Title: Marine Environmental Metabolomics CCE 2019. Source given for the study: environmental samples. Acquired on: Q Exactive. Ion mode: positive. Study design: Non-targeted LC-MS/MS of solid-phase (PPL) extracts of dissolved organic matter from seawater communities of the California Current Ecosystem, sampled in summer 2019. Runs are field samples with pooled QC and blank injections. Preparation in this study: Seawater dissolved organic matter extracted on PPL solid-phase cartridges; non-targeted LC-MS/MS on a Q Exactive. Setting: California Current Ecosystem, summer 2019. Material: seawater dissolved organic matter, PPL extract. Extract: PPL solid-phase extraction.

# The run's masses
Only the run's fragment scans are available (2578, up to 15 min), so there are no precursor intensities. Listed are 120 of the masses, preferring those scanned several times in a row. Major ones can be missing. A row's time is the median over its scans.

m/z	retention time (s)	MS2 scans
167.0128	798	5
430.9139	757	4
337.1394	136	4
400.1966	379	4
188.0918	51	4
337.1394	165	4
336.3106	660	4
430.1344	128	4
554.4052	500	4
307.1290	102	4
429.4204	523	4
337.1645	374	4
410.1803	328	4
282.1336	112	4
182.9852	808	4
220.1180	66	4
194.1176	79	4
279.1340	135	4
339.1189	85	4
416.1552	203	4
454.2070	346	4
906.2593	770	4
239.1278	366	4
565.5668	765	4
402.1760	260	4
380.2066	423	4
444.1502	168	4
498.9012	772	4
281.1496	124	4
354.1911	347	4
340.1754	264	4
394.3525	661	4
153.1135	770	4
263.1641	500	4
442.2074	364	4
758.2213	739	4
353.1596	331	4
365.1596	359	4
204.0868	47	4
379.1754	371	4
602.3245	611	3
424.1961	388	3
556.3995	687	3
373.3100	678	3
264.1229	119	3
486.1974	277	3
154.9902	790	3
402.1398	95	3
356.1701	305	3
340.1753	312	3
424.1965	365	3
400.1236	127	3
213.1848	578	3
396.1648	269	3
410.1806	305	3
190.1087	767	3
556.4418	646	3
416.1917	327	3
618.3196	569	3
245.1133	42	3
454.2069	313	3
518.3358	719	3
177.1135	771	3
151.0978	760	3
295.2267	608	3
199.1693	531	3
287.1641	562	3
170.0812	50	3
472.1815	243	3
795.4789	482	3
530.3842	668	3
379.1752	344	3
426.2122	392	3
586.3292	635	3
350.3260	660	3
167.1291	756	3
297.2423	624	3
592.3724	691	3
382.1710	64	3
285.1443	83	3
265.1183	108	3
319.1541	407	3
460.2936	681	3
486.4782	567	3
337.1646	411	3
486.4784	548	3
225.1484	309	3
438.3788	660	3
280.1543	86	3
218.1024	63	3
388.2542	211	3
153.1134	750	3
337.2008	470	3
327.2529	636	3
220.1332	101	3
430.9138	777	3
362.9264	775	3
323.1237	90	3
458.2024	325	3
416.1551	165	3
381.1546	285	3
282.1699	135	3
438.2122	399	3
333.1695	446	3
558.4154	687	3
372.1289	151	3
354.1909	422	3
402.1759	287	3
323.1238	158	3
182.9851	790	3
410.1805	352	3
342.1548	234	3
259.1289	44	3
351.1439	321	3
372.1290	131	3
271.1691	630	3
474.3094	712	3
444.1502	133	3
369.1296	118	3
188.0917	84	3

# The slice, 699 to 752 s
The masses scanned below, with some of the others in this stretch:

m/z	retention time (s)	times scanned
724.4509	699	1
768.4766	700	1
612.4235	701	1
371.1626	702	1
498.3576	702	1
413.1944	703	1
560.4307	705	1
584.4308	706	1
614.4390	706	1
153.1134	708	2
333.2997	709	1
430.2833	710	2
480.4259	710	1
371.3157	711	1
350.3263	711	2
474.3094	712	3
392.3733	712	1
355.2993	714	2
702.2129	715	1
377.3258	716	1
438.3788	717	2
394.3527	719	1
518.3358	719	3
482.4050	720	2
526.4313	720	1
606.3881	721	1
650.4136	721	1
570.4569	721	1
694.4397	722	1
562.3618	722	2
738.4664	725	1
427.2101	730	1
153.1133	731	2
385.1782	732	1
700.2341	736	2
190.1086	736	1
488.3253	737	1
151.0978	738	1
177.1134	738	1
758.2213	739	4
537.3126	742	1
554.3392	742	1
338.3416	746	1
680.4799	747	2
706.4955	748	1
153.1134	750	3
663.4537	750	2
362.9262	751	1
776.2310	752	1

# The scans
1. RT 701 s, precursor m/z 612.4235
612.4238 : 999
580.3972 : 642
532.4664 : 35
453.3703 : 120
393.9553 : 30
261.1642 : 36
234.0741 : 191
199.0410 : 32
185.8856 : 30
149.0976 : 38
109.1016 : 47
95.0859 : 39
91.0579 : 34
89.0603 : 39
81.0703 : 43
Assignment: Tentative composition C35H59NNaO6+. Confidence 0.50.

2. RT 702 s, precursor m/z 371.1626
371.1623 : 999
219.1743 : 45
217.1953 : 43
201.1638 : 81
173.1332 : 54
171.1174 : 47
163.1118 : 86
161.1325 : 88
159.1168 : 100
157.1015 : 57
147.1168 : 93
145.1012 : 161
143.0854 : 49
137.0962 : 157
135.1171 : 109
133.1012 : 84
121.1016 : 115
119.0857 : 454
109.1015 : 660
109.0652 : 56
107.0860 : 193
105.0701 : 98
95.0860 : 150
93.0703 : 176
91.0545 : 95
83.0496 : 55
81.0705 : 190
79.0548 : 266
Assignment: Reads as siloxane background ion. This scan alone may not settle the call. Confidence 0.93.

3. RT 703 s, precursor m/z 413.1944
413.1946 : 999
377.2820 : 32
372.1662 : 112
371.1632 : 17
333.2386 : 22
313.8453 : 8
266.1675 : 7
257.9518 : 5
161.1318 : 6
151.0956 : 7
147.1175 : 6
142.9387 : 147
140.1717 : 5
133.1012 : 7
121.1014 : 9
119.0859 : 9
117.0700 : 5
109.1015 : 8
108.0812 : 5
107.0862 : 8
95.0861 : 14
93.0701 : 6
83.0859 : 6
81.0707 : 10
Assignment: Neutral losses: SO3 to 333.2386. Fragments with one fitting formula: 119.0859 C9H11+, 109.1015 C8H13+, 107.0862 C8H11+, 95.0861 C7H11+. No confident formula. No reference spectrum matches.

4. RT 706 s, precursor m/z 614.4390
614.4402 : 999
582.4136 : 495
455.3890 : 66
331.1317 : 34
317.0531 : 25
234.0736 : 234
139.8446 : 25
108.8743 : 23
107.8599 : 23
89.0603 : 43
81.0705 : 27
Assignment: Neutral losses: CH4O to 582.4136. Tentative composition C35H61NNaO6+. Confidence 0.65.

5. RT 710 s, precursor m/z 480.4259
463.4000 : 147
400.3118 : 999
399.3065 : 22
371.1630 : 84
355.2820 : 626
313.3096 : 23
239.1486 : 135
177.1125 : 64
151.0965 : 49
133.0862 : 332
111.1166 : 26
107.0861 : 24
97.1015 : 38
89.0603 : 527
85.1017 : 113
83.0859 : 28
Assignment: Neutral losses: NH3 to 463.4000. Fragments: 463.4000 C26H55O6+, 85.1017 C6H13+. Ion C26H58NO6+, likely [M+NH4]+ of C26H54O6; structure open. Some main peaks are unassigned, so the spectrum may be mixed.

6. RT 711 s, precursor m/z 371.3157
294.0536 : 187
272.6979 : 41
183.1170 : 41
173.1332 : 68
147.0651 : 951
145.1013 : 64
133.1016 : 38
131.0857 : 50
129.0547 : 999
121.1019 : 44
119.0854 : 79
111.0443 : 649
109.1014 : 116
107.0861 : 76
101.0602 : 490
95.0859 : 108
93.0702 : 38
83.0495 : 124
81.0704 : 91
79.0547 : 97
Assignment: Assigned ions: 147.0651 C6H11O4+, 129.0547 C6H9O3+. Likely Di(2-ethylhexyl) adipate, CCCCC(CC)COC(=O)CCCCC(=O)OCC(CC)CCCC (C22H42O4, [M+H]+). Confidence 0.84.
Structure candidates for C22H42O4 [M+H]+, most likely first:
  Di(2-ethylhexyl) adipate, CCCCC(CC)COC(=O)CCCCC(=O)OCC(CC)CCCC: 84%
  not listed: 16%

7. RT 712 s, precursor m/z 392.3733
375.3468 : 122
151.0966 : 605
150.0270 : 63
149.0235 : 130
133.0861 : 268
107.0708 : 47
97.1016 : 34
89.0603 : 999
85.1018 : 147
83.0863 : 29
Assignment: Neutral losses: NH3 to 375.3468. Likely 2-[2-(2-hexadecoxyethoxy)ethoxy]ethanol, CCCCCCCCCCCCCCCCOCCOCCOCCO or a close isomer (C22H46O4, [M+NH4]+). Confidence 0.71.

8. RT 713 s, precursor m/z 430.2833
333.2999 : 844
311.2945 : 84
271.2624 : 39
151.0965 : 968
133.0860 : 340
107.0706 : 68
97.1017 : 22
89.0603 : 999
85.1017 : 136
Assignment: Likely 2-[2-(2-tridecoxyethoxy)ethoxy]ethyl hydrogen sulfate, CCCCCCCCCCCCCOCCOCCOCCOS(=O)(=O)O or a close isomer (C19H40O7S, [M+NH4]+). Confidence 0.73.

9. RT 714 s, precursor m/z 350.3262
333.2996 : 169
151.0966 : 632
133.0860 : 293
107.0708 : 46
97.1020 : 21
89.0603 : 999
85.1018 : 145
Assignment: Neutral losses: NH3 to 333.2996. Fragments: 151.0966 C6H15O4+, 107.0708 C4H11O3+, 85.1018 C6H13+. [M+NH4]+ of C19H40O4; a weak lead is 2-[2-(2-tridecoxyethoxy)ethoxy]ethanol, CCCCCCCCCCCCCOCCOCCOCCO or something close to it. Confidence 0.53.
Structure candidates for C19H40O4 [M+NH4]+, most likely first:
  2-[2-(2-tridecoxyethoxy)ethoxy]ethanol, CCCCCCCCCCCCCOCCOCCOCCO: 35%
  not listed: 65%

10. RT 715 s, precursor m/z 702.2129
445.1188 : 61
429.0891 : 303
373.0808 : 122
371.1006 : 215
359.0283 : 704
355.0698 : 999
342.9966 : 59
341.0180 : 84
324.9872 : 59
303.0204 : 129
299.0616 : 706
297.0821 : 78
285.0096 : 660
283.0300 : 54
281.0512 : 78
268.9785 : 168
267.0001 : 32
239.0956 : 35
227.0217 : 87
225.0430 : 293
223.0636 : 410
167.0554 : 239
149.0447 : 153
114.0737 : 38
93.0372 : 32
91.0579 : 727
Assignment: Reads as siloxane background ion. Confidence 0.95.

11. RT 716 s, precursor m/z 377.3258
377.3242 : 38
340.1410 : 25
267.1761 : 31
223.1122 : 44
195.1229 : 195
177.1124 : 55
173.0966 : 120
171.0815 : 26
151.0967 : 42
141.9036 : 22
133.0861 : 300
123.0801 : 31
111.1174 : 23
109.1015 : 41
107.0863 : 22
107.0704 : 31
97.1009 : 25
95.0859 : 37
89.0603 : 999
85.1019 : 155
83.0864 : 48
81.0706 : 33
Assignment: Assigned product ions: 195.1229 C8H19O5+, 151.0967 C6H15O4+, 109.1015 C8H13+, 85.1019 C6H13+, 83.0864 C6H11+. [M+H]+ of C21H44O5; a weak lead is 2-[2-[2-(2-tridecoxyethoxy)ethoxy]ethoxy]ethanol, CCCCCCCCCCCCCOCCOCCOCCOCCO or something close to it. Confidence 0.61. Class: Organooxygen compounds.

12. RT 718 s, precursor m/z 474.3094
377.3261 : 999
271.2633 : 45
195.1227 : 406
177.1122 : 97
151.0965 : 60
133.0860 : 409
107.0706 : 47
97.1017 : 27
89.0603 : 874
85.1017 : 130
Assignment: [M+NH4]+ of C21H44O8S; a weak lead is CCCCCCCCCCCCCOCCOCCOCCOCCOS(=O)(=O)O or something close to it. Confidence 0.63.

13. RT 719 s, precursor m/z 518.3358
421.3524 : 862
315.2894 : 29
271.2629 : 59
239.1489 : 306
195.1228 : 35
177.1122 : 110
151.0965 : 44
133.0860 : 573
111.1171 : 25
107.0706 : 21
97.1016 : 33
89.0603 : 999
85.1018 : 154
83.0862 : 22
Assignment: Likely CCCCCCCCCCCCCOCCOCCOCCOCCOCCOS(=O)(=O)O or a close isomer (C23H48O9S, [M+NH4]+). Confidence 0.70. Class: Organic sulfuric acids and derivatives.

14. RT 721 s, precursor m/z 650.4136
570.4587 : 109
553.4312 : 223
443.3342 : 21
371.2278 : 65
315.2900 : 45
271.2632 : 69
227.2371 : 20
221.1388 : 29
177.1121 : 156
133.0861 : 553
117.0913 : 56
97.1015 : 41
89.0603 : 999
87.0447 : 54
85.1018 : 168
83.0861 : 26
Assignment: Neutral losses: SO3 to 570.4587. [M+NH4]+ of C29H60O12S; a weak lead is CCCCCCCCCCCCCOCCOCCOCCOCCOCCOCCOCCOCCOS(=O)(=O)O or something close to it. Confidence 0.51.
Structure candidates for C29H60O12S [M+NH4]+, most likely first:
  CCCCCCCCCCCCCOCCOCCOCCOCCOCCOCCOCCOCCOS(=O)(=O)O: 40%
  not listed: 60%

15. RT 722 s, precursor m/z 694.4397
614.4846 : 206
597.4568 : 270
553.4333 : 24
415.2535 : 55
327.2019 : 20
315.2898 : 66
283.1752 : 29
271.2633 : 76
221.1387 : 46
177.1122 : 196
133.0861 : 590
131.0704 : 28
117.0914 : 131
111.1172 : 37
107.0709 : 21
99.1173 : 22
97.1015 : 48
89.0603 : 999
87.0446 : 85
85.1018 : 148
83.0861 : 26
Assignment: Neutral losses: SO3 to 614.4846. [M+NH4]+ of C31H64O13S; a weak lead is CCCCCCCCCCCCCOCCOCCOCCOCCOCCOCCOCCOCCOCCOS(=O)(=O)O or something close to it. Confidence 0.51.
Structure candidates for C31H64O13S [M+NH4]+, most likely first:
  CCCCCCCCCCCCCOCCOCCOCCOCCOCCOCCOCCOCCOCCOS(=O)(=O)O: 35%
  not listed: 65%

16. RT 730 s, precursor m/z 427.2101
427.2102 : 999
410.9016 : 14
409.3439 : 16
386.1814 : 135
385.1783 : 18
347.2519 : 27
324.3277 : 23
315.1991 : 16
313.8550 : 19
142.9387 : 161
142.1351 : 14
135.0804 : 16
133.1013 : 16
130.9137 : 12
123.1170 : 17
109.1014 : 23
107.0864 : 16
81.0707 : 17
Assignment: Fragments with one fitting formula: 135.0804 C9H11O+, 123.1170 C9H15+, 109.1014 C8H13+. No confident formula. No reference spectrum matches.

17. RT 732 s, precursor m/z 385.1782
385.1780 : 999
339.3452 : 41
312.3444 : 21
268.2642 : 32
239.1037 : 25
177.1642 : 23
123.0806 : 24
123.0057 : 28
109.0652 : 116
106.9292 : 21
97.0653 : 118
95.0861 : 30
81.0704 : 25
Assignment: Fragments with one fitting formula: 123.0806 C8H11O+, 109.0652 C7H9O+, 97.0653 C6H9O+, 95.0861 C7H11+, 81.0704 C6H9+. No confident formula. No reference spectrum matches.

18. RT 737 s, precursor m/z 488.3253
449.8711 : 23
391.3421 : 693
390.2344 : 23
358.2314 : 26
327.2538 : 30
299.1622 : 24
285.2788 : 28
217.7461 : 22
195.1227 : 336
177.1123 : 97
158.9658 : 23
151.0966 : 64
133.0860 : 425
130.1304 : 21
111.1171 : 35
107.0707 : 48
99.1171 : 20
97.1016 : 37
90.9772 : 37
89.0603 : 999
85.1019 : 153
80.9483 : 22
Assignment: Likely CCCCCCCCCCCCCCOCCOCCOCCOCCOS(=O)(=O)O or a close isomer (C22H46O8S, [M+NH4]+). Confidence 0.74.

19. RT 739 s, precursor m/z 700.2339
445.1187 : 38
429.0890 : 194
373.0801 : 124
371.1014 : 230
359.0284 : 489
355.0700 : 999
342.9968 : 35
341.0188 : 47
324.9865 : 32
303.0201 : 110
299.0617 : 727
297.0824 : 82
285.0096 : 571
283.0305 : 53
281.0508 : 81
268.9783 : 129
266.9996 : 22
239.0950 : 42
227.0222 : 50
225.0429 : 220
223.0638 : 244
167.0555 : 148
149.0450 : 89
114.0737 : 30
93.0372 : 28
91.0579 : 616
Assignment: Reads as siloxane background ion. Confidence 0.95.

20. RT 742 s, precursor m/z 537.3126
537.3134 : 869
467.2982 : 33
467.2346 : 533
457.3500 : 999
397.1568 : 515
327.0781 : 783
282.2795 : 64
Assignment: Ion C33H46O4P+, likely [M+H]+ of C33H45O4P; structure open. Confidence 0.77. Class: Organic phosphoric acids and derivatives.
Structure candidates for C33H45O4P [M+H]+, most likely first:
  tris[4-(2-methylbutan-2-yl)phenyl] phosphate, CCC(C)(C)c1ccc(OP(=O)(Oc2ccc(C(C)(C)CC)cc2)Oc2ccc(C(C)(C)CC)cc2)cc1: 49%
  tris[2-(2-methylbutan-2-yl)phenyl] phosphate, CCC(C)(C)c1ccccc1OP(=O)(Oc1ccccc1C(C)(C)CC)Oc1ccccc1C(C)(C)CC: 3%
  tris(4-pentan-3-ylphenyl) phosphate, CCC(CC)c1ccc(OP(=O)(Oc2ccc(C(CC)CC)cc2)Oc2ccc(C(CC)CC)cc2)cc1: 3%
  not listed: 45%

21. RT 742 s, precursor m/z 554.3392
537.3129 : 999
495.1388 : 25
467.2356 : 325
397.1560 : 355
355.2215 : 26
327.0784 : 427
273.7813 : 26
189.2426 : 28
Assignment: Elutes with scan 20, and together they fit one molecule, C33H45O4P, as [M+H]+ there and [M+NH4]+ here. That would make the ion C33H49NO4P+.
Structure candidates for C33H45O4P [M+NH4]+, most likely first:
  tris[4-(2-methylbutan-2-yl)phenyl] phosphate, CCC(C)(C)c1ccc(OP(=O)(Oc2ccc(C(C)(C)CC)cc2)Oc2ccc(C(C)(C)CC)cc2)cc1: 46%
  tris(4-pentylphenyl) phosphate, CCCCCc1ccc(OP(=O)(Oc2ccc(CCCCC)cc2)Oc2ccc(CCCCC)cc2)cc1: 5%
  not listed: 49%

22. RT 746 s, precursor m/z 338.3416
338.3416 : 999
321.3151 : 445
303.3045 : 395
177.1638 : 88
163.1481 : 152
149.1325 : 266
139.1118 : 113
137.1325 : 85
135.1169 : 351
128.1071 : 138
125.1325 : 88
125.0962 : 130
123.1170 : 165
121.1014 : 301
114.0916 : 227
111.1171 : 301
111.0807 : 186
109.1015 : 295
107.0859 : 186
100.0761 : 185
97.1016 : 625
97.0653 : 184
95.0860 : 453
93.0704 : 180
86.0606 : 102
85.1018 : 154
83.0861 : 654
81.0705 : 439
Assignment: Neutral losses: NH3 to 321.3151, H2O + NH3 to 303.3045. Peaks explained: 97.1016 C7H13+, 95.0860 C7H11+, 83.0861 C6H11+. Ion C22H44NO+, likely [M+H]+ of C22H43NO; structure open. Confidence 0.98.

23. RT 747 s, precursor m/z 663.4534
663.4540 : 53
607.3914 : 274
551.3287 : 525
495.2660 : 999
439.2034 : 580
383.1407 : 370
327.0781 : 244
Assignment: [M+H]+, C42H63O4P, CC(C)(C)c1ccc(OP(=O)(Oc2ccc(C(C)(C)C)cc2C(C)(C)C)Oc2ccc(C(C)(C)C)cc2C(C)(C)C)c(C(C)(C)C)c1, Tris(2,4-di-tert-butylphenyl)phosphate [level 2] A positional isomer or stereoisomer could give the same spectrum.

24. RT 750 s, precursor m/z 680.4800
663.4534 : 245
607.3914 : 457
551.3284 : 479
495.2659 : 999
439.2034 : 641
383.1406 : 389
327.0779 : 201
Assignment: Appears at about the same time as scan 23, and the two masses fit one molecule, C42H63O4P, as [M+H]+ there and [M+NH4]+ here. Likely Tris(2,4-di-tert-butylphenyl)phosphate, CC(C)(C)c1ccc(OP(=O)(Oc2ccc(C(C)(C)C)cc2C(C)(C)C)Oc2ccc(C(C)(C)C)cc2C(C)(C)C)c(C(C)(C)C)c1 (C42H63O4P, [M+NH4]+). Confidence 0.84.
Structure candidates for C42H63O4P [M+NH4]+, most likely first:
  Tris(2,4-di-tert-butylphenyl)phosphate, CC(C)(C)c1ccc(OP(=O)(Oc2ccc(C(C)(C)C)cc2C(C)(C)C)Oc2ccc(C(C)(C)C)cc2C(C)(C)C)c(C(C)(C)C)c1: 84%
  not listed: 16%

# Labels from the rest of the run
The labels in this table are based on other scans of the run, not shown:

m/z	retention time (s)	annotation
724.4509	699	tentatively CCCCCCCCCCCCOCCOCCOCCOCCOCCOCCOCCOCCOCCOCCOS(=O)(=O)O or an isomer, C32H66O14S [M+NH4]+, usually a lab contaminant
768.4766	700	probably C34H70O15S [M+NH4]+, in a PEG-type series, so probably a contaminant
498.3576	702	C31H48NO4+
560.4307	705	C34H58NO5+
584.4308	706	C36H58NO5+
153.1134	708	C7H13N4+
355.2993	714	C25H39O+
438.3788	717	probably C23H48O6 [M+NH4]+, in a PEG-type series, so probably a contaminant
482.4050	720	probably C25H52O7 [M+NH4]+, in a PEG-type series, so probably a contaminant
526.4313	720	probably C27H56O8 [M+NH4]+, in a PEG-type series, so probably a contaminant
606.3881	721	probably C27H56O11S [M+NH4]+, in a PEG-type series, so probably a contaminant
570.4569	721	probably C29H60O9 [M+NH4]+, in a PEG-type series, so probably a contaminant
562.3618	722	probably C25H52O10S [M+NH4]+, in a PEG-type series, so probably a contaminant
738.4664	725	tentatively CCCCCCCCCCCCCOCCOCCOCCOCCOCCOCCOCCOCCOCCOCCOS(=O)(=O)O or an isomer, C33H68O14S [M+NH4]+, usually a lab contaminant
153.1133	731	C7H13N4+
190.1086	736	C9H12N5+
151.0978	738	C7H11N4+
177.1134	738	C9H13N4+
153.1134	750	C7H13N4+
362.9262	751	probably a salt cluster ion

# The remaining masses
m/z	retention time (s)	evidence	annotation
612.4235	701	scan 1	tentatively C35H59NNaO6+
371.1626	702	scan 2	probably a siloxane background ion
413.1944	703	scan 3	unassigned
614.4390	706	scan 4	tentatively C35H61NNaO6+
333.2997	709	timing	probably [M+H]+ of the molecule that gives 350.3263 (tentatively 2-[2-(2-tridecoxyethoxy)ethoxy]ethanol or an isomer), usually a lab contaminant
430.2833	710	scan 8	likely 2-[2-(2-tridecoxyethoxy)ethoxy]ethyl hydrogen sulfate or an isomer, C19H40O7S [M+NH4]+, usually a lab contaminant
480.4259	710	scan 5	probably C26H54O6 [M+NH4]+ (the spectrum may be mixed)
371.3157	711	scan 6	likely Di(2-ethylhexyl) adipate, C22H42O4 [M+H]+, usually a lab contaminant
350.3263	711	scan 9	tentatively 2-[2-(2-tridecoxyethoxy)ethoxy]ethanol or an isomer, C19H40O4 [M+NH4]+, usually a lab contaminant
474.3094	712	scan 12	tentatively CCCCCCCCCCCCCOCCOCCOCCOCCOS(=O)(=O)O or an isomer, C21H44O8S [M+NH4]+, usually a lab contaminant
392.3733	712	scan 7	likely 2-[2-(2-hexadecoxyethoxy)ethoxy]ethanol or an isomer, C22H46O4 [M+NH4]+, usually a lab contaminant
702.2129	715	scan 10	probably a siloxane background ion
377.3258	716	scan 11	tentatively 2-[2-[2-(2-tridecoxyethoxy)ethoxy]ethoxy]ethanol or an isomer, C21H44O5 [M+H]+, usually a lab contaminant
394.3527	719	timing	probably [M+NH4]+ of the molecule that gives 377.3258 (C21H44O5), usually a lab contaminant
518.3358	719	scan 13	likely CCCCCCCCCCCCCOCCOCCOCCOCCOCCOS(=O)(=O)O or an isomer, C23H48O9S [M+NH4]+, usually a lab contaminant
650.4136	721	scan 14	tentatively CCCCCCCCCCCCCOCCOCCOCCOCCOCCOCCOCCOCCOS(=O)(=O)O or an isomer, C29H60O12S [M+NH4]+, usually a lab contaminant
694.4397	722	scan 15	tentatively CCCCCCCCCCCCCOCCOCCOCCOCCOCCOCCOCCOCCOCCOS(=O)(=O)O or an isomer, C31H64O13S [M+NH4]+, usually a lab contaminant
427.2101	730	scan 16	unassigned
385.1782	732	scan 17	unassigned
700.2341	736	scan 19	probably a siloxane background ion
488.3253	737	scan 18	likely CCCCCCCCCCCCCCOCCOCCOCCOCCOS(=O)(=O)O or an isomer, C22H46O8S [M+NH4]+, usually a lab contaminant
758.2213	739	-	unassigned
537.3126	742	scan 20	probably C33H45O4P [M+H]+
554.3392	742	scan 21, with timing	probably [M+NH4]+ of the molecule that gives 537.3126 (C33H45O4P)
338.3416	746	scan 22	probably C22H43NO [M+H]+
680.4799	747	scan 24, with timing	probably [M+NH4]+ of the molecule that gives 663.4537 (putatively Tris(2,4-di-tert-butylphenyl)phosphate), usually a lab contaminant
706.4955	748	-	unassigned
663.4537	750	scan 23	putatively Tris(2,4-di-tert-butylphenyl)phosphate, C42H63O4P [M+H]+, usually a lab contaminant
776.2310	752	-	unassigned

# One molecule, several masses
- At 711 s, 2 masses probably come from one molecule, tentatively 2-[2-(2-tridecoxyethoxy)ethoxy]ethanol or an isomer (C19H40O4), usually a lab contaminant: 350.3263 [M+NH4]+ and 333.2997 [M+H]+.
- At 716 s, 2 masses probably come from one molecule, tentatively 2-[2-[2-(2-tridecoxyethoxy)ethoxy]ethoxy]ethanol or an isomer (C21H44O5), usually a lab contaminant: 377.3258 [M+H]+ and 394.3527 [M+NH4]+.
- At 742 s, 2 masses probably come from one molecule, C33H45O4P: 537.3126 [M+H]+ and 554.3392 [M+NH4]+.
- At 750 s, 2 masses probably come from one molecule, putatively Tris(2,4-di-tert-butylphenyl)phosphate (C42H63O4P), usually a lab contaminant: 663.4537 [M+H]+ and 680.4799 [M+NH4]+.